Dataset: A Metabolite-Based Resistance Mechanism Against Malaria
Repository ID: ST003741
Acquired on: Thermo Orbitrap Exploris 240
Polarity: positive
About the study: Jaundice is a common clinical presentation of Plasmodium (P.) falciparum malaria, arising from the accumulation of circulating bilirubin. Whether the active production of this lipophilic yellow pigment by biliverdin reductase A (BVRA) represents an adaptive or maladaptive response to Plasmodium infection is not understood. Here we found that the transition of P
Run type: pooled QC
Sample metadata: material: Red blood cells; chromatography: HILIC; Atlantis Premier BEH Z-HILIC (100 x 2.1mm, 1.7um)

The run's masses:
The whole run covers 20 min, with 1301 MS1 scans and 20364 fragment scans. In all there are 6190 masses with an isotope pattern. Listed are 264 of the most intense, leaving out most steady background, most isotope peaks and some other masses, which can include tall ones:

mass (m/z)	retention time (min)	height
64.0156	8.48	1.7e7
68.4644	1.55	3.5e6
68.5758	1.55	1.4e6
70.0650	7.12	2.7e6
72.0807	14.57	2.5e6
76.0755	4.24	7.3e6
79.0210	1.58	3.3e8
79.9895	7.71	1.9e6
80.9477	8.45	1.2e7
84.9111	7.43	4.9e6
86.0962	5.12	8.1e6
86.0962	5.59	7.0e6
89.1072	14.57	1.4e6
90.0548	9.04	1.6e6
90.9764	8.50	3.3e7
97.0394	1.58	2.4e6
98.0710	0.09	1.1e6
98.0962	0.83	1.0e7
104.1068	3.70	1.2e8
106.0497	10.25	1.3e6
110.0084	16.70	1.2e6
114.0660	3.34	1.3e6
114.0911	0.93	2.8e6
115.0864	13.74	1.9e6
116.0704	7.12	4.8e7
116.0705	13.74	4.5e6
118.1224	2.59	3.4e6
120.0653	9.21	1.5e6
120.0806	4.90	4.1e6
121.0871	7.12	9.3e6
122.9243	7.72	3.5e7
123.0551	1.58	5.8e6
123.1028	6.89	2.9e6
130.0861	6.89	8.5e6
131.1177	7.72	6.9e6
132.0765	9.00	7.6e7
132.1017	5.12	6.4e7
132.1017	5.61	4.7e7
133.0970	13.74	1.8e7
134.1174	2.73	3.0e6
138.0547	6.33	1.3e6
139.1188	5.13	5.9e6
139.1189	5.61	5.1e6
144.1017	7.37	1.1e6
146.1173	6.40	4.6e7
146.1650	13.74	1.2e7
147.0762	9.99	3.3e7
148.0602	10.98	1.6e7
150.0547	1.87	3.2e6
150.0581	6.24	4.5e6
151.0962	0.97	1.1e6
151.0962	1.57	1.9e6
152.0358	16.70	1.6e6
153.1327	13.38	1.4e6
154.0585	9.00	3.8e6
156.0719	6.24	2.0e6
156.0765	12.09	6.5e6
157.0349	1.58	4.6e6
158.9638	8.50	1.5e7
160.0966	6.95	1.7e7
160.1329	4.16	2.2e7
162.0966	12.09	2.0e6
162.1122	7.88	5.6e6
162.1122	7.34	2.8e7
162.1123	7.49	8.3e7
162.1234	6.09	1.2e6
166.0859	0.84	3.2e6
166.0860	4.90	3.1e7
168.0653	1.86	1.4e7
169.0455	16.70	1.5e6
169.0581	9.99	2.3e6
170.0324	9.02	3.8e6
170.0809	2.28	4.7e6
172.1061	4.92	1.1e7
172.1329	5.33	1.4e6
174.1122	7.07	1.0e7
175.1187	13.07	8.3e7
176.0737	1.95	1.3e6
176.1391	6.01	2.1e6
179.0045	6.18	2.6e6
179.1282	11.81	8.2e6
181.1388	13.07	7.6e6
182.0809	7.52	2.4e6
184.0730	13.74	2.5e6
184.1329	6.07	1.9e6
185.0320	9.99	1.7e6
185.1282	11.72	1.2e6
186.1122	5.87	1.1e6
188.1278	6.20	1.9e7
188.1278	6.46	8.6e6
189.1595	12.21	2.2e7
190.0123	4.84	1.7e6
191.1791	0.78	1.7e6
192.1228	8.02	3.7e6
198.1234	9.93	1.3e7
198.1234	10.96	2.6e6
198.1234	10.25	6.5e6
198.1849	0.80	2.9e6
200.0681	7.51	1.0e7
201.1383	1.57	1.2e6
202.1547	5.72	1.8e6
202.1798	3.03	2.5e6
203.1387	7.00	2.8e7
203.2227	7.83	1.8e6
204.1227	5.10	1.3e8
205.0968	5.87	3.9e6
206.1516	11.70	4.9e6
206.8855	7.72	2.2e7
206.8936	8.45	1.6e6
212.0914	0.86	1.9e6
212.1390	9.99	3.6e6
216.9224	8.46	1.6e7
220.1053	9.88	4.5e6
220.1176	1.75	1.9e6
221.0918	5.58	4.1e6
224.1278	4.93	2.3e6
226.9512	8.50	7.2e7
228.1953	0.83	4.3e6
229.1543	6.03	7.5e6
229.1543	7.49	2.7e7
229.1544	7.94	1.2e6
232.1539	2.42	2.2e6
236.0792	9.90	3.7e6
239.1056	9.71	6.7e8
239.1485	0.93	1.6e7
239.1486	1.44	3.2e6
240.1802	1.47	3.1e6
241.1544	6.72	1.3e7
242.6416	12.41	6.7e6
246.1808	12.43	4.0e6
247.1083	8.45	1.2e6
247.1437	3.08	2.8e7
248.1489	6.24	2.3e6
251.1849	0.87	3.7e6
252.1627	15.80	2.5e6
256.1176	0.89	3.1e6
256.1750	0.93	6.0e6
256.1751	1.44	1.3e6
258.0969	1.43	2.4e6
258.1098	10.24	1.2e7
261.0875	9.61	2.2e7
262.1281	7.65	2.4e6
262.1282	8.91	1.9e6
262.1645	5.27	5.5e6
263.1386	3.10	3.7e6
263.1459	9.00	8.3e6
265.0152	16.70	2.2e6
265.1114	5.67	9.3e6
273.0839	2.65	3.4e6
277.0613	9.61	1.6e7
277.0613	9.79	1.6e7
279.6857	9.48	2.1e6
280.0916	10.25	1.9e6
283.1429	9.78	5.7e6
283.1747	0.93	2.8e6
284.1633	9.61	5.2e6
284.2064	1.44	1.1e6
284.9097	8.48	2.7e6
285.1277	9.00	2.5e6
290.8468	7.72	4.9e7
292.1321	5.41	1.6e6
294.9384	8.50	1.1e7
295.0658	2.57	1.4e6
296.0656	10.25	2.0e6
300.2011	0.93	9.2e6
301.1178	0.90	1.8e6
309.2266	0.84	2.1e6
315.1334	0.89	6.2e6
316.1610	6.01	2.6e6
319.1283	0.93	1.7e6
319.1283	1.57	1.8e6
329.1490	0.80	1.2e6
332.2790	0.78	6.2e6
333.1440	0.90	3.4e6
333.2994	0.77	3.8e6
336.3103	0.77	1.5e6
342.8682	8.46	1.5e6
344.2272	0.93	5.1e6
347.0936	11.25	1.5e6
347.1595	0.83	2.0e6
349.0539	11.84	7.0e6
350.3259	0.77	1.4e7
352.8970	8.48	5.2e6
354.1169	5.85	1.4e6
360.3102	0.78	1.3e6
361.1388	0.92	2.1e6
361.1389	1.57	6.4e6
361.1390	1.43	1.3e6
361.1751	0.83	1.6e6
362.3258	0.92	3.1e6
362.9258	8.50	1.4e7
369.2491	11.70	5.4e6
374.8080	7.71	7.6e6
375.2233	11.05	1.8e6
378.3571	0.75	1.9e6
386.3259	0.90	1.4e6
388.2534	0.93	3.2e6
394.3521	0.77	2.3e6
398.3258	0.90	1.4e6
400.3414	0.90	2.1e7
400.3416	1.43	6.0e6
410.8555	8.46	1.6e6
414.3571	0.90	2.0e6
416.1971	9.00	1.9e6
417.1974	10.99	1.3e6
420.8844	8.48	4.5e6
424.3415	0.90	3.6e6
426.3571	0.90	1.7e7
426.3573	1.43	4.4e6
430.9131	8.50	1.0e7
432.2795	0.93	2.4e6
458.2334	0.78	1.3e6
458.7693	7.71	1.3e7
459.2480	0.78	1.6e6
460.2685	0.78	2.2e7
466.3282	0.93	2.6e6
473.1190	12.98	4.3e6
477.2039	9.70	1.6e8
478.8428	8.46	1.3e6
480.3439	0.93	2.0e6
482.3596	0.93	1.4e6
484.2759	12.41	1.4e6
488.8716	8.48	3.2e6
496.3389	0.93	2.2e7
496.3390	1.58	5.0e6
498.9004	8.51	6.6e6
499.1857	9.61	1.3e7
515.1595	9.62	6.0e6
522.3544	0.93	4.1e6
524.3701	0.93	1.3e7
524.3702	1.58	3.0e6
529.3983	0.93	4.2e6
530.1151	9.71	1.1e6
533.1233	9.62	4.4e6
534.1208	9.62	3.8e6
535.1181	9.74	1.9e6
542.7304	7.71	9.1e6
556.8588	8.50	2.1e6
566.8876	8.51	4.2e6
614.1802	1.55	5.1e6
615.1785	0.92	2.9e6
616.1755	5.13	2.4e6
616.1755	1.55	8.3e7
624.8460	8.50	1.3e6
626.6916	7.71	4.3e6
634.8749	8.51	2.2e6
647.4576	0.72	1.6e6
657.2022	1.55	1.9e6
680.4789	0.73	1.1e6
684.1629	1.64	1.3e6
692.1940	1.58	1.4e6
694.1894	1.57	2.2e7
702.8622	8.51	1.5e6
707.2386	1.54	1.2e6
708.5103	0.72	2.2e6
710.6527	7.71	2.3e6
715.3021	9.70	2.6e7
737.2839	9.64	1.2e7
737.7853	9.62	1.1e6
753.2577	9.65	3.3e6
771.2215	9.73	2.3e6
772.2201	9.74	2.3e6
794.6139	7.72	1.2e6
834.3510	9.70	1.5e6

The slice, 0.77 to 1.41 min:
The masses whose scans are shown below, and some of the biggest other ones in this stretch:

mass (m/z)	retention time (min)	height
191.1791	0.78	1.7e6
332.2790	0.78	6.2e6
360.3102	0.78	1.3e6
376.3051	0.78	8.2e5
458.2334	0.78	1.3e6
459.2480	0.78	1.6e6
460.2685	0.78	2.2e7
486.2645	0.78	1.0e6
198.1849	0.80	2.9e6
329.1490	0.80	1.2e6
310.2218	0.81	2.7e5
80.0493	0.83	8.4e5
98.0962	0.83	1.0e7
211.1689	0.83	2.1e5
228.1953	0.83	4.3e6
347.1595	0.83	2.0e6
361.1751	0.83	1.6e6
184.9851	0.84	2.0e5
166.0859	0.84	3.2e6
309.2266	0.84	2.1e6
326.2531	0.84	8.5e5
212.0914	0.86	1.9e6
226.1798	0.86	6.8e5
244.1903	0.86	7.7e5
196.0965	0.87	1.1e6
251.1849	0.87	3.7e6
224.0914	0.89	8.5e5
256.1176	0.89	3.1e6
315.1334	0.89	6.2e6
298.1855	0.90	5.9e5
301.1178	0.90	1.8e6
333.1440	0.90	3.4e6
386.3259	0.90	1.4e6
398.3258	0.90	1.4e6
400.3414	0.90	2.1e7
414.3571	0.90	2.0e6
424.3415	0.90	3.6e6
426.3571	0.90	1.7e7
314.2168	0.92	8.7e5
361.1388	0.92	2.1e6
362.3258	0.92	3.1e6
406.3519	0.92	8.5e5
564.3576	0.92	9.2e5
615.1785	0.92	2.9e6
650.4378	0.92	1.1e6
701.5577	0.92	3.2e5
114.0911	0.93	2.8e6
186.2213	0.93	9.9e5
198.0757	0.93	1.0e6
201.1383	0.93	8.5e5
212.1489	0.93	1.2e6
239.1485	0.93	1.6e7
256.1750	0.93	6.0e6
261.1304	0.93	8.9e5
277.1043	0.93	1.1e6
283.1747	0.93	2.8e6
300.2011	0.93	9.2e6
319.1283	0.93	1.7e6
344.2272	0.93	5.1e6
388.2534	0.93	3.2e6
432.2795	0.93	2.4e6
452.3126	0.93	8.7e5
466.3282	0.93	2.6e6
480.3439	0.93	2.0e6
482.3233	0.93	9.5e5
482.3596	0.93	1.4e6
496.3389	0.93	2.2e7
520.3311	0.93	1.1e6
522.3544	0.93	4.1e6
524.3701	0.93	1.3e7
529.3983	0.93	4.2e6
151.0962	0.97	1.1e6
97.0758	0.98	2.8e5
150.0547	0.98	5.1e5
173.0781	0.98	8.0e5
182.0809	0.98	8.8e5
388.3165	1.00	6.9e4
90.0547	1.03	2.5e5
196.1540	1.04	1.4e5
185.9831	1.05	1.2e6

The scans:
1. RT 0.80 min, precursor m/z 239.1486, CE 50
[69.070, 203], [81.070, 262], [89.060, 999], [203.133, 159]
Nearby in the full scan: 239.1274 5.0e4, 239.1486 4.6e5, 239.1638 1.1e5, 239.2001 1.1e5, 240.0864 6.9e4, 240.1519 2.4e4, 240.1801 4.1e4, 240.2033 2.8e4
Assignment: C10H23O6+; most likely C10H22O6 as [M+H]+. No structure assigned. Confidence 0.70.
Candidates for C10H22O6 [M+H]+, with the chance of each:
- 0.46 pentaethylene glycol, OCCOCCOCCOCCOCCO
- 0.54 not listed
Fragment ions:
- 69.070 = C5H9+
- 81.070 = C6H9+
- 89.060 = C4H9O2+ (C6H14O4 lost)

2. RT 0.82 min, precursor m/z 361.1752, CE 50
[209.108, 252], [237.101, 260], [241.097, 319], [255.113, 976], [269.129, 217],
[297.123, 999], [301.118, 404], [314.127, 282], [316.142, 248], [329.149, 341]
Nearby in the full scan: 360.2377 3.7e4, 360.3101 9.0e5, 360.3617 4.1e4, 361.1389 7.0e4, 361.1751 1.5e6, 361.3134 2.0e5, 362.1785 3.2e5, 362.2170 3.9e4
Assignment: C19H25N2O5+; most likely C19H24N2O5 as [M+H]+. No structure assigned. Confidence 0.89.
Fragment ions:
- 209.108 = C14H13N2+ (C5H12O5 lost)
- 241.097 = C14H13N2O2+ (C5H12O3 lost)
- 255.113 = C15H15N2O2+ (C4H10O3 lost)
- 269.129 = C16H17N2O2+ (C3H8O3 lost)
- 297.123 = C17H17N2O3+
- 301.118 = C16H17N2O4+ (C3H8O lost)
- 316.142 = C17H20N2O4+•
- 329.149 = C18H21N2O4+ (CH4O lost)

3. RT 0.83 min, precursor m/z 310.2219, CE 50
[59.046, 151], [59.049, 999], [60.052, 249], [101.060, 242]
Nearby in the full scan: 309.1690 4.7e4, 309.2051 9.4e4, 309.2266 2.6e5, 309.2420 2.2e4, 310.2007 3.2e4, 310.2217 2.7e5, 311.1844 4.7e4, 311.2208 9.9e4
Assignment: The ion is C14H32NO6+. Confidence 0.93.
Fragment ions:
- 59.049 = C3H7O+
- 101.060 = C5H9O2+

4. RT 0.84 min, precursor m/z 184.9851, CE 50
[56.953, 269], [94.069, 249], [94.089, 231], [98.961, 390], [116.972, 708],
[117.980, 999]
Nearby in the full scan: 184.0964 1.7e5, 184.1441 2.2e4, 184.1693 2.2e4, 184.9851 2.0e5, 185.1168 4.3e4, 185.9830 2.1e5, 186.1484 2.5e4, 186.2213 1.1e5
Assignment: Likely inorganic or metal-containing ion. Confidence 0.80.

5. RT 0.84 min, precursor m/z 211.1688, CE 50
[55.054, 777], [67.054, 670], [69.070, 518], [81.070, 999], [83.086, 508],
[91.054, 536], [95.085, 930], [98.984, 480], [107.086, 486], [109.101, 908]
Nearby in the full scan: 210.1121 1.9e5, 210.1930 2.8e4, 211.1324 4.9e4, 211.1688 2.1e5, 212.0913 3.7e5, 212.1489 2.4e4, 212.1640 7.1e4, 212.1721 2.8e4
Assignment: The ion is C13H23O2+. Confidence 1.00.
Fragment ions:
- 55.054 = C4H7+ (C9H16O2 lost)
- 67.054 = C5H7+ (C8H16O2 lost)
- 69.070 = C5H9+ (C8H14O2 lost)
- 81.070 = C6H9+ (C7H14O2 lost)
- 83.086 = C6H11+ (C7H12O2 lost)
- 91.054 = C7H7+
- 95.085 = C7H11+ (C6H12O2 lost)
- 107.086 = C8H11+ (C5H12O2 lost)
- 109.101 = C8H13+ (C5H10O2 lost)

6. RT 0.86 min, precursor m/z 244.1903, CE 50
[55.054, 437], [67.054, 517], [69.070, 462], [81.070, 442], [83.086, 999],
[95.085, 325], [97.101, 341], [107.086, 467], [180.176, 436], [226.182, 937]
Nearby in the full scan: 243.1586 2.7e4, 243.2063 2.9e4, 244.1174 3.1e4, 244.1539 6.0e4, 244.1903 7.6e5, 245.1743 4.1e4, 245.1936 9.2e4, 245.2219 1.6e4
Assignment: The ion is C13H26NO3+. Confidence 1.00. Class: Fatty Acyls.
Fragment ions:
- 55.054 = C4H7+ (C9H19NO3 lost)
- 67.054 = C5H7+ (C8H19NO3 lost)
- 69.070 = C5H9+ (C8H17NO3 lost)
- 81.070 = C6H9+ (C7H17NO3 lost)
- 83.086 = C6H11+ (C7H15NO3 lost)
- 95.085 = C7H11+ (C6H15NO3 lost)
- 97.101 = C7H13+ (C6H13NO3 lost)
- 107.086 = C8H11+

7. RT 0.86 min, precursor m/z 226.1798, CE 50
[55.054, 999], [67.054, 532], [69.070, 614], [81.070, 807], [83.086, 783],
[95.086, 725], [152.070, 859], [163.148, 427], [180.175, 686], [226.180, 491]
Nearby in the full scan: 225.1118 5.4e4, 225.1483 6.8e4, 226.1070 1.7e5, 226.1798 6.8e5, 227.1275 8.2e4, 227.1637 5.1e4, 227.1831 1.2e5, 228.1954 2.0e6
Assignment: The ion is C13H24NO2+. Confidence 1.00.
Fragment ions:
- 55.054 = C4H7+ (C9H17NO2 lost)
- 67.054 = C5H7+ (C8H17NO2 lost)
- 69.070 = C5H9+ (C8H15NO2 lost)
- 81.070 = C6H9+ (C7H15NO2 lost)
- 83.086 = C6H11+ (C7H13NO2 lost)
- 95.086 = C7H11+ (C6H13NO2 lost)
- 163.148 = C12H19+ (CH5NO2 lost)
- 180.175 = C12H22N+ (CH2O2 lost)
- 226.180 = C13H24NO2+ precursor

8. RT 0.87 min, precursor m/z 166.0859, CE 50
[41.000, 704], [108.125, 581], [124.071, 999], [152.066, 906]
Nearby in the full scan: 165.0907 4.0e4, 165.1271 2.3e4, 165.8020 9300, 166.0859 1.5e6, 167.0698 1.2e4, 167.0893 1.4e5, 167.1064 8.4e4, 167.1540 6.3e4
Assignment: The ion is C9H12NO2+. Much of the strong signal is not assigned to this ion.

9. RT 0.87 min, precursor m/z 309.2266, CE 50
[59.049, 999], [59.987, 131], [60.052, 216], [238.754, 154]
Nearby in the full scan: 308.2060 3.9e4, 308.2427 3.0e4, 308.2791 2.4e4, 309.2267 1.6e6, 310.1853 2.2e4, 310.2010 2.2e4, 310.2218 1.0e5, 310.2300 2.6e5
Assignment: Likely PPG (5), CC(O)COC(C)COC(C)COC(C)COC(C)CO (C15H32O6, [M+H]+). Confidence 0.83. Class: Organooxygen compounds.
Candidates for C15H32O6 [M+H]+, with the chance of each:
- 0.83 PPG (5), CC(O)COC(C)COC(C)COC(C)COC(C)CO
- 0.04 CC(O)COC(C)COCC(C)OCC(C)OCC(C)O
- 0.13 not listed
Fragment ions:
- 59.049 = C3H7O+

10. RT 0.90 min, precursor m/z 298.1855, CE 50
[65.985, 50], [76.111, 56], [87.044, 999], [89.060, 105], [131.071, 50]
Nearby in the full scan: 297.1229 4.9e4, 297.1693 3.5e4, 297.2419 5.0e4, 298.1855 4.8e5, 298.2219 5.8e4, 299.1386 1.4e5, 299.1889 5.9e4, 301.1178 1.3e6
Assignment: The ion is C12H28NO7+. Confidence 0.96.
Fragment ions:
- 87.044 = C4H7O2+
- 89.060 = C4H9O2+
- 131.071 = C6H11O3+

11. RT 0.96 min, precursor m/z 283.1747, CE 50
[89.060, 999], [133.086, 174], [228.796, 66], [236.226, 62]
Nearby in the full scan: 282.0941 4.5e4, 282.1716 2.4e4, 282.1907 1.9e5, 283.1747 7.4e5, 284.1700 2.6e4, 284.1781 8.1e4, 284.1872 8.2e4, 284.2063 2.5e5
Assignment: Tentatively Hexaethylene glycol, OCCOCCOCCOCCOCCOCCO (C12H26O7, [M+H]+). Confidence 0.64. Class: Organooxygen compounds.
Candidates for C12H26O7 [M+H]+, with the chance of each:
- 0.64 Hexaethylene glycol, OCCOCCOCCOCCOCCOCCO
- 0.36 not listed
Fragment ions:
- 89.060 = C4H9O2+ (C8H18O5 lost)
- 133.086 = C6H13O3+ (C6H14O4 lost)

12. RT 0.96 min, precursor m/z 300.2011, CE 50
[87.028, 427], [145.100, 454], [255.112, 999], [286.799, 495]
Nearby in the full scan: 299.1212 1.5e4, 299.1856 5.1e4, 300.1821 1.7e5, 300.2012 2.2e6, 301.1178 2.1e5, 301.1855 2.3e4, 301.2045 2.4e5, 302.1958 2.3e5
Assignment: The ion is C12H30NO7+. This ion alone may not settle the call. Much of the strong signal is not assigned to this ion.

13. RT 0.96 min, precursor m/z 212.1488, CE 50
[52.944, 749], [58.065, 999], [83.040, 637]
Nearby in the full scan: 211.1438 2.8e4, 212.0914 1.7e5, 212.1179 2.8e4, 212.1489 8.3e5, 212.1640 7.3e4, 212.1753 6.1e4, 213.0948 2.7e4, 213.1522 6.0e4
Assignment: Tentative composition C8H22NO5+.

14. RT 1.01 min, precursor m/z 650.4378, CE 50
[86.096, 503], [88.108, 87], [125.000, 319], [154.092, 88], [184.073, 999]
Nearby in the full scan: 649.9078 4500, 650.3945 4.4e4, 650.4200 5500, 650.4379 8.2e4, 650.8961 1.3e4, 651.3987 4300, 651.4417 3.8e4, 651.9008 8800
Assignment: Tentatively the lipid PC 25:1;O (C33H65NO9P, [M]+). Confidence 0.69.
Fragment ions:
- 86.096 = C5H12N+
- 125.000 = C2H6O4P+
- 184.073 = C5H15NO4P+

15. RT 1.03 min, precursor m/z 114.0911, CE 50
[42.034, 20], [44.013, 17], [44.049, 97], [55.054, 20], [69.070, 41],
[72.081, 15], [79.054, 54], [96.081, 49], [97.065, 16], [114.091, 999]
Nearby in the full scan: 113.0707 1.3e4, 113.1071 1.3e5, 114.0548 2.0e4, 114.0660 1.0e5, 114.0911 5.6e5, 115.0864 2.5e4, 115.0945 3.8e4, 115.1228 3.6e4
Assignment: Likely Caprolactam, OC1=NCCCCC1 (C6H11NO, [M+H]+). Confidence 0.79. Class: Lactams.
Candidates for C6H11NO [M+H]+, with the chance of each:
- 0.79 Caprolactam, OC1=NCCCCC1
- 0.09 Cyclohexanone oxime, ON=C1CCCCC1
- 0.12 not listed
Fragment ions:
- 42.034 = C2H4N+ (C4H8O lost)
- 44.013 = CH2NO+ (C5H10 lost)
- 44.049 = C2H6N+ (C4H6O lost)
- 55.054 = C4H7+ (C2H5NO lost)
- 69.070 = C5H9+ (CH3NO lost)
- 72.081 = C4H10N+ (C2H2O lost)
- 79.054 = C6H7+ (H2O + NH3 lost)
- 96.081 = C6H10N+ (H2O lost)
- 97.065 = C6H9O+ (NH3 lost)
- 114.091 = C6H12NO+ precursor

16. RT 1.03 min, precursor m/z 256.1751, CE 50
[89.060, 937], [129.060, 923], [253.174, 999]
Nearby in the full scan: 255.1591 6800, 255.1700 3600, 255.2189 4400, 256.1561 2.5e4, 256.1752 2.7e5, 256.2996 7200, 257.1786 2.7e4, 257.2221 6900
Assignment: The ion is C10H26NO6+. This ion alone may not settle the call. Much of the strong signal is not assigned to this ion.

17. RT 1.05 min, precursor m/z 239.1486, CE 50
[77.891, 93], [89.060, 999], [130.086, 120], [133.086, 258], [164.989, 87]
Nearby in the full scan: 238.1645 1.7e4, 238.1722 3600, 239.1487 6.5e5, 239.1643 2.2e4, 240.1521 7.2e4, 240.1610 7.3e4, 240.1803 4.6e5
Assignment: Tentatively pentaethylene glycol, OCCOCCOCCOCCOCCO (C10H22O6, [M+H]+). Confidence 0.52.
Candidates for C10H22O6 [M+H]+, with the chance of each:
- 0.52 pentaethylene glycol, OCCOCCOCCOCCOCCO
- 0.48 not listed
Fragment ions:
- 89.060 = C4H9O2+ (C6H14O4 lost)
- 133.086 = C6H13O3+ (C4H10O3 lost)

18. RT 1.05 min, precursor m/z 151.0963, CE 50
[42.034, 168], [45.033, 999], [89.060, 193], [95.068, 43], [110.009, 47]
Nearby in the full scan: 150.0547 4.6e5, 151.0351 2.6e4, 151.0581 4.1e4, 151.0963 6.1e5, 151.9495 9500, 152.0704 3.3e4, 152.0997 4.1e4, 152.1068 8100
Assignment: Tentatively Triethylene glycol, OCCOCCOCCO (C6H14O4, [M+H]+). Confidence 0.55. Class: Organooxygen compounds.
Candidates for C6H14O4 [M+H]+, with the chance of each:
- 0.55 Triethylene glycol, OCCOCCOCCO
- 0.45 not listed
Fragment ions:
- 45.033 = C2H5O+ (C4H10O3 lost)
- 89.060 = C4H9O2+ (C2H6O2 lost)

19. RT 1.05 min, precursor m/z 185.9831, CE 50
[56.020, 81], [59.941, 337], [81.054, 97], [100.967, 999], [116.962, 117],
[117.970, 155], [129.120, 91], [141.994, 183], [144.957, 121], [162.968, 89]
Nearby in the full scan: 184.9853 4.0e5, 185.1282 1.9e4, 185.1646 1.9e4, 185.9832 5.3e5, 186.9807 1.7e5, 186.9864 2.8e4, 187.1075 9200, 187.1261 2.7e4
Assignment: Likely inorganic or metal-containing ion. Confidence 0.80.

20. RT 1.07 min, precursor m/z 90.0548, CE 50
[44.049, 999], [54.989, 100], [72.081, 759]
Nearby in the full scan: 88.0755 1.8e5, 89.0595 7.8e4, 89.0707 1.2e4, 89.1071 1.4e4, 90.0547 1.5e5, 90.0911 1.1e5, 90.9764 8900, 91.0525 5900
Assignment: C3H8NO2+; most likely C3H7NO2 as [M+H]+. No structure assigned. Confidence 0.76.
Candidates for C3H7NO2 [M+H]+, with the chance of each:
- 0.14 Sarcosine, CNCC(=O)O
- 0.86 not listed
Fragment ions:
- 44.049 = C2H6N+ (CH2O2 lost)

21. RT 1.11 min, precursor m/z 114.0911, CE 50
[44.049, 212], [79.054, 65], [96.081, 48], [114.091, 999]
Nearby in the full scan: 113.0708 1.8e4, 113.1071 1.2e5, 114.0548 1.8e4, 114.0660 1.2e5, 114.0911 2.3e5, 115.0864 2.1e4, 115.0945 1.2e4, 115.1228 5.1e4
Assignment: The ion is C6H12NO+. Confidence 1.00.
Candidates, with the chance of each:
- 0.25 Caprolactam, OC1=NCCCCC1 as [M+H]+
- 0.04 Aminocaproic acid, NCCCCCC(=O)O as [M+H-H2O]+
- 0.03 2-iminohexan-3-one, CCCC(=O)C(C)=N as [M+H]+
- 0.68 not listed
Fragment ions:
- 44.049 = C2H6N+ (C4H6O lost)
- 79.054 = C6H7+ (H2O + NH3 lost)
- 96.081 = C6H10N+ (H2O lost)
- 114.091 = C6H12NO+ precursor

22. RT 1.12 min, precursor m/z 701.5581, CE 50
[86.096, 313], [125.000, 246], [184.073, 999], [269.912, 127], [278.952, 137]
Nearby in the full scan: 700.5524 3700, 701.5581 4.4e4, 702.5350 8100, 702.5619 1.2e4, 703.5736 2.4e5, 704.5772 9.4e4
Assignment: Fragments are those of a sphingomyelin. Mass fits SM 34:2;O2, C39H77N2O6P, as [M+H]+.
Fragment ions:
- 86.096 = C5H12N+
- 125.000 = C2H6O4P+
- 184.073 = C5H15NO4P+

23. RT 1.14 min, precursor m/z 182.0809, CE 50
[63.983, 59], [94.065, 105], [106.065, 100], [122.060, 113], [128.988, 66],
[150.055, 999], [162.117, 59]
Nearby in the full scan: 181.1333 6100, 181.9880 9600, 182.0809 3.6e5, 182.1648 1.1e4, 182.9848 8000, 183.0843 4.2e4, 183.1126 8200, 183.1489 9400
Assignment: C9H12NO3+; most likely C9H11NO3 as [M+H]+. No structure assigned. Confidence 0.97.
Candidates for C9H11NO3 [M+H]+, with the chance of each:
- 0.13 3-hydroxy-5-(methoxymethyl)-2-methylpyridine-4-carbaldehyde, COCc1cnc(C)c(O)c1C=O
- 0.07 1-methoxy-6-methyl-1,3-dihydrofuro[3,4-c]pyridin-7-ol, COC1OCc2cnc(C)c(O)c21
- 0.80 not listed
Fragment ions:
- 94.065 = C6H8N+ (C3H4O3 lost)
- 106.065 = C7H8N+ (C2H4O3 lost)
- 122.060 = C7H8NO+ (C2H4O2 lost)
- 150.055 = C8H8NO2+ (CH4O lost)

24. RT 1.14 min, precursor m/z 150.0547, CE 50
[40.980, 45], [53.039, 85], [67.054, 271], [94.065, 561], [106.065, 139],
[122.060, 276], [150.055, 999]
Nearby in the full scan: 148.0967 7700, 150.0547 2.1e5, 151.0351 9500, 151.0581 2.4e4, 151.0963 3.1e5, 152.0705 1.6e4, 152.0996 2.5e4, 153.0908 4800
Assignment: Comes out with scan 23, which has this ion among its fragments, so it may be a piece broken off in the ion source. From this scan alone: The ion is C8H8NO2+. Confidence 1.00. Class: Pyridines and derivatives.
Fragment ions:
- 53.039 = C4H5+ (C4H3NO2 lost)
- 67.054 = C5H7+ (C3HNO2 lost)
- 94.065 = C6H8N+ (C2O2 lost)
- 106.065 = C7H8N+ (CO2 lost)
- 122.060 = C7H8NO+ (CO lost)
- 150.055 = C8H8NO2+ precursor

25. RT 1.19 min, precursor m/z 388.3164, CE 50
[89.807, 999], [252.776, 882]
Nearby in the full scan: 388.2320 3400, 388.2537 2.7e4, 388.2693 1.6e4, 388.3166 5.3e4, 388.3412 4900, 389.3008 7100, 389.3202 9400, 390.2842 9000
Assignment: Tentative composition C20H42N3O4+. This ion alone may not settle the call. Much of the strong signal is not assigned to this ion. The spectrum may be mixed.

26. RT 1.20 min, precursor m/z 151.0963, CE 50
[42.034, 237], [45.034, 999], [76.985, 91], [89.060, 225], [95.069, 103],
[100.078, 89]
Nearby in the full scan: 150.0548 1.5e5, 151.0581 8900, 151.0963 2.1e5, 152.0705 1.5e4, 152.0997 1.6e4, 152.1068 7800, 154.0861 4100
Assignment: Tentatively Triethylene glycol, OCCOCCOCCO (C6H14O4, [M+H]+). Confidence 0.54. Class: Organooxygen compounds.
Candidates for C6H14O4 [M+H]+, with the chance of each:
- 0.54 Triethylene glycol, OCCOCCOCCO
- 0.46 not listed
Fragment ions:
- 45.034 = C2H5O+ (C4H10O3 lost)
- 89.060 = C4H9O2+ (C2H6O2 lost)

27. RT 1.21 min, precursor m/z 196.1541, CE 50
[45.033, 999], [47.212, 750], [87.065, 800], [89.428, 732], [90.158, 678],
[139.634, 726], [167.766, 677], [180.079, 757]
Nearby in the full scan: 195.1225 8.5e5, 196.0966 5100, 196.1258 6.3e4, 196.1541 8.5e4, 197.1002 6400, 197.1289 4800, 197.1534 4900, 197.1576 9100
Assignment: The ion is C8H22NO4+. A better scan would help confirm this. Much of the strong signal is not assigned to this ion.

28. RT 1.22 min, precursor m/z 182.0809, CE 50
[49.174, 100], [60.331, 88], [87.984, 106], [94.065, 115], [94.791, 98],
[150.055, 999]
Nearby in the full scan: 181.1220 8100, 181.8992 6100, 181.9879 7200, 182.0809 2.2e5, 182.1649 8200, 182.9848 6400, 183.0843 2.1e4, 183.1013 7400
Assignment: C9H12NO3+; most likely C9H11NO3 as [M+H]+. No structure assigned. Confidence 0.72.
Candidates for C9H11NO3 [M+H]+, with the chance of each:
- 0.24 methyl 3-amino-2-methoxybenzoate, COC(=O)c1cccc(N)c1OC
- 0.03 methyl 6-amino-2-hydroxy-3-methylbenzoate, COC(=O)c1c(N)ccc(C)c1O
- 0.73 not listed
Fragment ions:
- 94.065 = C6H8N+ (C3H4O3 lost)
- 150.055 = C8H8NO2+ (CH4O lost)

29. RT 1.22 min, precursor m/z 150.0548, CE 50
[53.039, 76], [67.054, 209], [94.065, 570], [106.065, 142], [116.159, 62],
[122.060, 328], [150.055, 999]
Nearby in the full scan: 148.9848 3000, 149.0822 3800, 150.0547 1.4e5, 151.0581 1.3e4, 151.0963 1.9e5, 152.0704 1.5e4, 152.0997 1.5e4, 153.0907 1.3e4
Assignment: Elutes with scan 23, which has this ion among its fragments, so it may be a piece broken off in the ion source. Going by this scan only: Putatively Pyridoxal (C8H9NO3, [M+H-H2O]+): Cc1ncc(CO)c(C=O)c1O. Compound class: Organoheterocyclic compounds / Pyridines and derivatives.
Fragment ions:
- 53.039 = C4H5+ (C4H3NO2 lost)
- 67.054 = C5H7+ (C3HNO2 lost)
- 94.065 = C6H8N+ (C2O2 lost)
- 106.065 = C7H8N+ (CO2 lost)
- 122.060 = C7H8NO+ (CO lost)
- 150.055 = C8H8NO2+ precursor

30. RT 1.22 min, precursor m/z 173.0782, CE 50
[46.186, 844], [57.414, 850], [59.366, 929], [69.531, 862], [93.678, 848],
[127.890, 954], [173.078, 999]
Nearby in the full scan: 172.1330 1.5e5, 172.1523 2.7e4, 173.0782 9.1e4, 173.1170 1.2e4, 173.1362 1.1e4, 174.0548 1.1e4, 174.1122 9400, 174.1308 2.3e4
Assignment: Appears at about the same time as scan 18, and together they fit one molecule, C6H14O4, as [M+H]+ there and [M+Na]+ here. The ion is then C6H14NaO4+.

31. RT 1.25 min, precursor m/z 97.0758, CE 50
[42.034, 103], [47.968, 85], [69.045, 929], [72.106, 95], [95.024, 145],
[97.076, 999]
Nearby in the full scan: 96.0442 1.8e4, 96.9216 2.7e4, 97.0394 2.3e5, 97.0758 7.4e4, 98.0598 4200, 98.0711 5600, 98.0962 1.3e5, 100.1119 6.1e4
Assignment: C5H9N2+; most likely C5H8N2 as [M+H]+. No structure assigned. Confidence 0.82. The spectrum may be mixed.
Fragment ions:
- 42.034 = C2H4N+ (C3H5N lost)
- 69.045 = C3H5N2+ (C2H4 lost)
- 97.076 = C5H9N2+ precursor

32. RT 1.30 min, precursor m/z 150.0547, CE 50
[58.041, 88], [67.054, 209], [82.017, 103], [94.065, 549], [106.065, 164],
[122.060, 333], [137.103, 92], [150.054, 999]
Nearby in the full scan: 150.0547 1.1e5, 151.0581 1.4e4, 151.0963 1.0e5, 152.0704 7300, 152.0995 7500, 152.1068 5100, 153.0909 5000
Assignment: Appears at about the same time as scan 23, whose fragments include this mass, so it may be a piece formed before the scan. Without that clue: The ion is C8H8NO2+. Confidence 1.00. Class: Pyridines and derivatives.
Fragment ions:
- 67.054 = C5H7+ (C3HNO2 lost)
- 94.065 = C6H8N+ (C2O2 lost)
- 106.065 = C7H8N+ (CO2 lost)
- 122.060 = C7H8NO+ (CO lost)
- 150.054 = C8H8NO2+ precursor

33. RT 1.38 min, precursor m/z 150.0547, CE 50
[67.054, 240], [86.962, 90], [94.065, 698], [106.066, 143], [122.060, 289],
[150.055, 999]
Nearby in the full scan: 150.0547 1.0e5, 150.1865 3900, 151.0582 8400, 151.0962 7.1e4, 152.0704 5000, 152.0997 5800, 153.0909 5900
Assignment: This mass peaks at the same time as that of scan 23, whose fragments include this mass, so it may be a piece formed before the scan. Going by this scan only: The ion is C8H8NO2+. Confidence 1.00.
Candidates for C8H9NO3 [M+H-H2O]+, with the chance of each:
- 0.13 Pyridoxal, Cc1ncc(CO)c(C=O)c1O
- 0.87 not listed
Fragment ions:
- 67.054 = C5H7+ (C3HNO2 lost)
- 94.065 = C6H8N+ (C2O2 lost)
- 106.066 = C7H8N+ (CO2 lost)
- 122.060 = C7H8NO+ (CO lost)
- 150.055 = C8H8NO2+ precursor

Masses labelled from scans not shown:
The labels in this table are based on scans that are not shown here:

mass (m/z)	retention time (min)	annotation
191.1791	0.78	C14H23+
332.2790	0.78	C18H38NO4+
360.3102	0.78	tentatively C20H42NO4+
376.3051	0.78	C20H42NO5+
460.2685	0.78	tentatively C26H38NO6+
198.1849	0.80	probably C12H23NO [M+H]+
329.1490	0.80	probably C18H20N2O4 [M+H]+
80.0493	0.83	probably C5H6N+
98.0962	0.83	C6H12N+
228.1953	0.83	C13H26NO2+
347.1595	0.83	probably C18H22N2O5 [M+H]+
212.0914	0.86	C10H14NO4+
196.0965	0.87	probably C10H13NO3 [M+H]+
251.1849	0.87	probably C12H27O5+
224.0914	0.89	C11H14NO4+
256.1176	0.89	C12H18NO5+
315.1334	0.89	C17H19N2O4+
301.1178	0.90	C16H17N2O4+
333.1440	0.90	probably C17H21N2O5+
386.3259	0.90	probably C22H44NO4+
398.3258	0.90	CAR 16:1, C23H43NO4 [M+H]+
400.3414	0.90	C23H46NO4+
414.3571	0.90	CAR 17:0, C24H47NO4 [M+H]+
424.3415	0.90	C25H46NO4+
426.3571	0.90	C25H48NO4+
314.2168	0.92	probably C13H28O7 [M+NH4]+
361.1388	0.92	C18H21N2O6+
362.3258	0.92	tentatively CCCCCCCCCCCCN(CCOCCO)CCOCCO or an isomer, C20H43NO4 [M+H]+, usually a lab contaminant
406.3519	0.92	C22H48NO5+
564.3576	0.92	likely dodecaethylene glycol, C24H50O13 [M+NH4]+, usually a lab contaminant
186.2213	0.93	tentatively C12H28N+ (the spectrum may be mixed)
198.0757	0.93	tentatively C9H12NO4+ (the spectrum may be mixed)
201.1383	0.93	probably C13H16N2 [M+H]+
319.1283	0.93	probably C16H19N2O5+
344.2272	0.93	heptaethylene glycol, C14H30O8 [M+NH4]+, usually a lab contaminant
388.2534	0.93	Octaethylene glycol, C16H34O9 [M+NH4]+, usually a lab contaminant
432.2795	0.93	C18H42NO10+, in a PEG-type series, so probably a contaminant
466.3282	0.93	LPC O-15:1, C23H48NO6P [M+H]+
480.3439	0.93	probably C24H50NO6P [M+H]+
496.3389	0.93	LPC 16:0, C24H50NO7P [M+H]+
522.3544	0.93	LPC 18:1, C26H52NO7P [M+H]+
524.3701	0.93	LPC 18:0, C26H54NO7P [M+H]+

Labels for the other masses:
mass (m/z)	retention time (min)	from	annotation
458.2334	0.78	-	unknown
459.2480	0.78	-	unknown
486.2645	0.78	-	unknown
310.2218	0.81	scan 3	C14H32NO6+
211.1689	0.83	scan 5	C13H23O2+
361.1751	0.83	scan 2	probably C19H24N2O5 [M+H]+
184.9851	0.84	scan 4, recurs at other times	probably an inorganic or metal-containing ion (perhaps background, or a peak's tail)
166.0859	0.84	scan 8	probably C9H12NO2+ (the spectrum may be mixed)
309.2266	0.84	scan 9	likely PPG (5), C15H32O6 [M+H]+, usually a lab contaminant
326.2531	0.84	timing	probably [M+NH4]+ of the molecule that gives 309.2266 (likely PPG (5)), usually a lab contaminant
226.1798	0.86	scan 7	C13H24NO2+
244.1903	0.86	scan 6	C13H26NO3+
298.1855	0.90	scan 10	C12H28NO7+
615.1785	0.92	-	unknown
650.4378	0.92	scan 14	tentatively PC 25:1;O, C33H65NO9P [M]+
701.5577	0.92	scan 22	SM 34:2;O2, C39H77N2O6P [M+H]+
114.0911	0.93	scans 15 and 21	likely Caprolactam, C6H11NO [M+H]+, usually a lab contaminant
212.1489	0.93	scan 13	tentatively C8H22NO5+
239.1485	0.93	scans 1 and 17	tentatively pentaethylene glycol, C10H22O6 [M+H]+, usually a lab contaminant
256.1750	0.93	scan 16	probably C10H26NO6+ (the spectrum may be mixed), in a PEG-type series, so probably a contaminant
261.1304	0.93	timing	probably [M+Na]+ of the molecule that gives 239.1485 (tentatively pentaethylene glycol), usually a lab contaminant
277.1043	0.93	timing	probably [M+K]+ of the molecule that gives 239.1485 (tentatively pentaethylene glycol), usually a lab contaminant
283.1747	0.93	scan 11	tentatively Hexaethylene glycol, C12H26O7 [M+H]+, usually a lab contaminant
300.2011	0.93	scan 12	probably C12H30NO7+ (the spectrum may be mixed), in a PEG-type series, so probably a contaminant
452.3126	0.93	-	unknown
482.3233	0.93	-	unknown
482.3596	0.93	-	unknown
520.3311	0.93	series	likely a PEG-type polymer or detergent, in a series with steps of C2H4O
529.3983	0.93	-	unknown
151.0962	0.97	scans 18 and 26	tentatively Triethylene glycol, C6H14O4 [M+H]+, usually a lab contaminant
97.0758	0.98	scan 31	probably C5H8N2 [M+H]+ (the spectrum may be mixed)
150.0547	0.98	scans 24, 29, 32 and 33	putatively Pyridoxal, C8H9NO3 [M+H-H2O]+
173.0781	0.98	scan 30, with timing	probably [M+Na]+ of the molecule that gives 151.0962 (tentatively Triethylene glycol), usually a lab contaminant
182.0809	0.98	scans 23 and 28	probably C9H11NO3 [M+H]+
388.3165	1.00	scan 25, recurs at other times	tentatively C20H42N3O4+ (the spectrum may be mixed) (perhaps background, or a peak's tail)
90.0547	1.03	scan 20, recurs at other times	probably C3H7NO2 [M+H]+ (perhaps background, or a peak's tail)
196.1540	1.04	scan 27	probably C8H22NO4+ (the spectrum may be mixed)
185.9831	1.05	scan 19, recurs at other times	probably an inorganic or metal-containing ion (perhaps background, or a peak's tail)

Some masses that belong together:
- At 0.84 min, 2 masses probably come from one molecule, likely PPG (5) (C15H32O6), usually a lab contaminant: 309.2266 [M+H]+ and 326.2531 [M+NH4]+.
- At 0.93 min, 3 masses probably come from one molecule, tentatively pentaethylene glycol (C10H22O6), usually a lab contaminant: 239.1485 [M+H]+, 261.1304 [M+Na]+ and 277.1043 [M+K]+.
- At 0.97 min, 2 masses probably come from one molecule, tentatively Triethylene glycol (C6H14O4), usually a lab contaminant: 151.0962 [M+H]+ and 173.0781 [M+Na]+.